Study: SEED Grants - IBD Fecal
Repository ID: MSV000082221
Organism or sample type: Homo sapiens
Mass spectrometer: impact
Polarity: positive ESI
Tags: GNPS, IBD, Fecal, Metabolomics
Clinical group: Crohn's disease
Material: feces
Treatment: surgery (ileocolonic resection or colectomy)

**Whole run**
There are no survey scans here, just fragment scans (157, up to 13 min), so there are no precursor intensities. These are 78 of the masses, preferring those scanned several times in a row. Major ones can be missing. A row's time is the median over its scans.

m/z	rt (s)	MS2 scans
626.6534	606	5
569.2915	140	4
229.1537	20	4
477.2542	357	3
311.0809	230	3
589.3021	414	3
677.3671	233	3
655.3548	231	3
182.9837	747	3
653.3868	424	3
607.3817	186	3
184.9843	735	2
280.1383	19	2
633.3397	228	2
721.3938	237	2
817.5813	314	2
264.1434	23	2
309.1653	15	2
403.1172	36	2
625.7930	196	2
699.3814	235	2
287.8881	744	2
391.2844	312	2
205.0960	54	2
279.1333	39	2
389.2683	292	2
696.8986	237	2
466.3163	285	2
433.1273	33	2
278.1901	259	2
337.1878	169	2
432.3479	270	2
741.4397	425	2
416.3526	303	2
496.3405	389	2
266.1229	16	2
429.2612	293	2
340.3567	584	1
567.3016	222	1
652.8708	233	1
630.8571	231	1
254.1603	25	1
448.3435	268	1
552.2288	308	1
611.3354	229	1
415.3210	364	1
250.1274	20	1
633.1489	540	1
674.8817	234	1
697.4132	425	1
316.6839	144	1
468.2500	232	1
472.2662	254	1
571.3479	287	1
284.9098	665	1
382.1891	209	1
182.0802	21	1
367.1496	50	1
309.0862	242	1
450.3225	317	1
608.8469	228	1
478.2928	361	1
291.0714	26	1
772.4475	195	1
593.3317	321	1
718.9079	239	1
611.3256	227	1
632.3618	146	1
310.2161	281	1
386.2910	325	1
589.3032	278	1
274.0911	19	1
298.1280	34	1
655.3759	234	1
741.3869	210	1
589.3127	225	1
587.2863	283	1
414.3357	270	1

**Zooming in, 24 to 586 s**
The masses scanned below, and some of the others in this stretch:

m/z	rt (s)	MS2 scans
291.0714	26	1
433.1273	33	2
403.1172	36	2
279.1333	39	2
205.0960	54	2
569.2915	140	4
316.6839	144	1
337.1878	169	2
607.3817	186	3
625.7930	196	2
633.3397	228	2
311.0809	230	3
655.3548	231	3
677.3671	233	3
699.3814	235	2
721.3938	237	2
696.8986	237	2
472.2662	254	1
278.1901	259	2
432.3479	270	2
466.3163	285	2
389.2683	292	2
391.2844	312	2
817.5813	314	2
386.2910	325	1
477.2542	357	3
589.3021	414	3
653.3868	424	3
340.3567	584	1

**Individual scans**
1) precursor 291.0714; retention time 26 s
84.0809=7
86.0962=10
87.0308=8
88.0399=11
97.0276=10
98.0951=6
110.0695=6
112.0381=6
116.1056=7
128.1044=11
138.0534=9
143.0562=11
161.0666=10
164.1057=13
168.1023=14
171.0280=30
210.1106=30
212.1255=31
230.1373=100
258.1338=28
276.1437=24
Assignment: Ion formula C10H12N4NaO5+; adduct and structure open. Much of the strong signal is not assigned to this ion.

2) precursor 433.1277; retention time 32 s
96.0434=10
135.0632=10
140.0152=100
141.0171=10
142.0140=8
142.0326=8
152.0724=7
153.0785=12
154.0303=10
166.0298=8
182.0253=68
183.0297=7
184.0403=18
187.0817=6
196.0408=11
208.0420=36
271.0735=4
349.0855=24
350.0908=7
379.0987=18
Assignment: C17H25N2O9S+; most likely C17H24N2O9S as [M+H]+. No structure assigned.
Ranked candidates for C17H24N2O9S [M+H]+: CC(=O)Nc1ccc(O)c(SCC(NCC(=O)C(O)C(O)C(O)CO)C(=O)O)c1 (in silico), p=11% | not listed, p=89%
Assigned peaks: 96.0434 = C5H6NO+ | 140.0152 = C6H6NOS+ | 152.0724 = C5H14NO2S+ | 153.0785 = C8H11NO2+• | 154.0303 = C7H8NOS+ | 182.0253 = C8H8NO2S+ | 196.0408 = C9H10NO2S+ | 208.0420 = C10H10NO2S+ | 271.0735 = C11H15N2O4S+

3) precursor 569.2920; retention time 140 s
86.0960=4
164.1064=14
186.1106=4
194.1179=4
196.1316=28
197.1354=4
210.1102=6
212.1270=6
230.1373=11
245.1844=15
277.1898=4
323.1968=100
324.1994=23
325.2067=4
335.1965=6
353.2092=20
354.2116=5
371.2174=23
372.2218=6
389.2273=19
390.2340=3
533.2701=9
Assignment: Neutral losses: C6H12O6 to 389.2273, C12H20O10 to 245.1844. Small ions: 164.1064 C10H14NO+. Formula: undetermined. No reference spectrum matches.

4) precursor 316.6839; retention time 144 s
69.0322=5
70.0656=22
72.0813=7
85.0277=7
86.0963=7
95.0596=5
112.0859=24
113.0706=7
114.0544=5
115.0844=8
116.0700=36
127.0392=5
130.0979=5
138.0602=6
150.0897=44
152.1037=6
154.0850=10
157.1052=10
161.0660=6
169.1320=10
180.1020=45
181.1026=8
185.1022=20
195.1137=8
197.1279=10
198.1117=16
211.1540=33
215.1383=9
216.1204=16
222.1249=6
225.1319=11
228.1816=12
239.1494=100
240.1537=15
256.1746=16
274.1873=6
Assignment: Small ions: 116.0700 C5H10NO2+, 113.0706 C5H9N2O+, 112.0859 C5H10N3+, 86.0963 C5H12N+, 85.0277 C4H5O2+, 72.0813 C4H10N+, 70.0656 C4H8N+. Often a marker: 70.0656 (proline immonium); isomers are possible. Formula: undetermined. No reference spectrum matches.

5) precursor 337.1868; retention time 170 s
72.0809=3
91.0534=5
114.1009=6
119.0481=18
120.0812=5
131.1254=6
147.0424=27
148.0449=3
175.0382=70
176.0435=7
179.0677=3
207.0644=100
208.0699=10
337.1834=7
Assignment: [M+H]+ of C16H24N4O4; best candidate, uncertain: Sinapoylagmatine, COc1cc(C=CC(=O)NCCCCN=C(N)N)cc(OC)c1O. Class: Cinnamic acids and derivatives.
Ranked candidates for C16H24N4O4 [M+H]+: Sinapoylagmatine, COc1cc(C=CC(=O)NCCCCN=C(N)N)cc(OC)c1O, p=66% | not listed, p=34%
Assigned peaks: 91.0534 = C7H7+ | 114.1009 = C5H12N3+ | 119.0481 = C8H7O+ | 147.0424 = C9H7O2+ | 175.0382 = C10H7O3+ | 207.0644 = C11H11O4+ | 337.1834 = C16H25N4O4+ (precursor)

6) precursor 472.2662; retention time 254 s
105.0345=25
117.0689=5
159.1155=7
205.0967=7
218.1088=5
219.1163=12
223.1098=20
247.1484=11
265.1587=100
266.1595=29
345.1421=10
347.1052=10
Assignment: Small ions: 159.1155 C12H15+, 117.0689 C9H9+. Formula: undetermined. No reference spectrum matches.

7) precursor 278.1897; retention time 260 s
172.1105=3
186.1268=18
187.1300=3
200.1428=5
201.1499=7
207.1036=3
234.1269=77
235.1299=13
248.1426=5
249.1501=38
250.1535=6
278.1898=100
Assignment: Candidate ion formulas, none certain: C20H24N+, score 0.96. Top candidate: [M+H]+ of C20H23N. Assuming C20H24N+: fragment formulas: 248.1426 C18H18N+, 234.1269 C17H16N+, 200.1428 C14H18N+, 186.1268 C13H16N+. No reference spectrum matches.

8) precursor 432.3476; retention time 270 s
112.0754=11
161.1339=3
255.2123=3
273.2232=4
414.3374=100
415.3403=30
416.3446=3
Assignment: Ion formula probably C27H46NO3+. This scan alone may not settle the call.

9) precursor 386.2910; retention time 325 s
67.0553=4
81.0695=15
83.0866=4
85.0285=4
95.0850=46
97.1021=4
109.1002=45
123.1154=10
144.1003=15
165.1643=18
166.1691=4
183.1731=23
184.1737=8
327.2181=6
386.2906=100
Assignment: C21H40NO5+; most likely C21H39NO5 as [M+H]+. No structure assigned.
Assigned peaks: 81.0695 = C6H9+ | 85.0285 = C4H5O2+ | 95.0850 = C7H11+ | 109.1002 = C8H13+ | 123.1154 = C9H15+ | 144.1003 = C7H14NO2+ | 183.1731 = C12H23O+ | 386.2906 = C21H40NO5+ (precursor)

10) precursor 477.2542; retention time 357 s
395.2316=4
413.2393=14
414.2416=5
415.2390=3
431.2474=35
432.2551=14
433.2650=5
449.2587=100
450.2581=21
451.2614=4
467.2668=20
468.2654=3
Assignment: Neutral losses: CO to 449.2587, CH2O2 to 431.2474. Candidate ion formulas, none certain: C20H37N4O9+, score 0.09. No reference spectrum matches.

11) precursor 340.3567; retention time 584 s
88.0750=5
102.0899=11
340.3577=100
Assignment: C22H46NO+; most likely C22H45NO as [M+H]+. No structure assigned.
Ranked candidates for C22H45NO [M+H]+: Docosanamide, CCCCCCCCCCCCCCCCCCCCCC(N)=O, p=36% | 4-octadecylmorpholine, CCCCCCCCCCCCCCCCCCN1CCOCC1, p=7% | not listed, p=57%
Assigned peaks: 88.0750 = C4H10NO+ | 102.0899 = C5H12NO+ | 340.3577 = C22H46NO+ (precursor)

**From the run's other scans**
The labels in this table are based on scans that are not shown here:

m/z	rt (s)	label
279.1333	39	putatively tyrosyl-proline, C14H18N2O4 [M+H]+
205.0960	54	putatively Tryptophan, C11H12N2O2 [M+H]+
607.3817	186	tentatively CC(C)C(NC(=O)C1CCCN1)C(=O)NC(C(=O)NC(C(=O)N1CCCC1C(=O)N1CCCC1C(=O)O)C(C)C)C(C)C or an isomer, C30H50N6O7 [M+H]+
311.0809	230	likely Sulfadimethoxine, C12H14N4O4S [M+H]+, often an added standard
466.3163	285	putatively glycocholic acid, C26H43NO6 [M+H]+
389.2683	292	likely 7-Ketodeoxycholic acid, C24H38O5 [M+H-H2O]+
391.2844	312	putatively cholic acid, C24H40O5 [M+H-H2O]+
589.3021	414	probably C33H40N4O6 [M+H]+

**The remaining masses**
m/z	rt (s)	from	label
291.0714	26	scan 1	probably C10H12N4NaO5+ (the spectrum may be mixed)
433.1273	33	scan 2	probably C17H24N2O9S [M+H]+
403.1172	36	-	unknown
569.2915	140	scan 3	unknown
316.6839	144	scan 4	unknown
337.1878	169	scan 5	tentatively Sinapoylagmatine, C16H24N4O4 [M+H]+
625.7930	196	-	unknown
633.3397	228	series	probably an ethoxylated polymer, one of a series 44.026 Da apart in neutral mass
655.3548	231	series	probably an ethoxylated polymer, one of a series 44.026 Da apart in neutral mass
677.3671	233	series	probably an ethoxylated polymer, one of a series 44.026 Da apart in neutral mass
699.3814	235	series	probably an ethoxylated polymer, one of a series 44.026 Da apart in neutral mass
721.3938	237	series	probably an ethoxylated polymer, one of a series 44.026 Da apart in neutral mass
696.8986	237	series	probably an ethoxylated polymer, one of a series 44.026 Da apart in neutral mass
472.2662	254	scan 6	unknown
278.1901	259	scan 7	unknown
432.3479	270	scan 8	tentatively C27H46NO3+
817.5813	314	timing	probably [2M+H]+ of the molecule that gives 391.2844 (putatively cholic acid)
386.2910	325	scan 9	probably C21H39NO5 [M+H]+
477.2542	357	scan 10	unknown
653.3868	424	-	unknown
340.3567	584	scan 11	probably C22H45NO [M+H]+

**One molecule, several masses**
- At 312 s, 2 masses probably come from one molecule, putatively cholic acid (C24H40O5): 391.2844 [M+H-H2O]+ and 817.5813 [2M+H]+.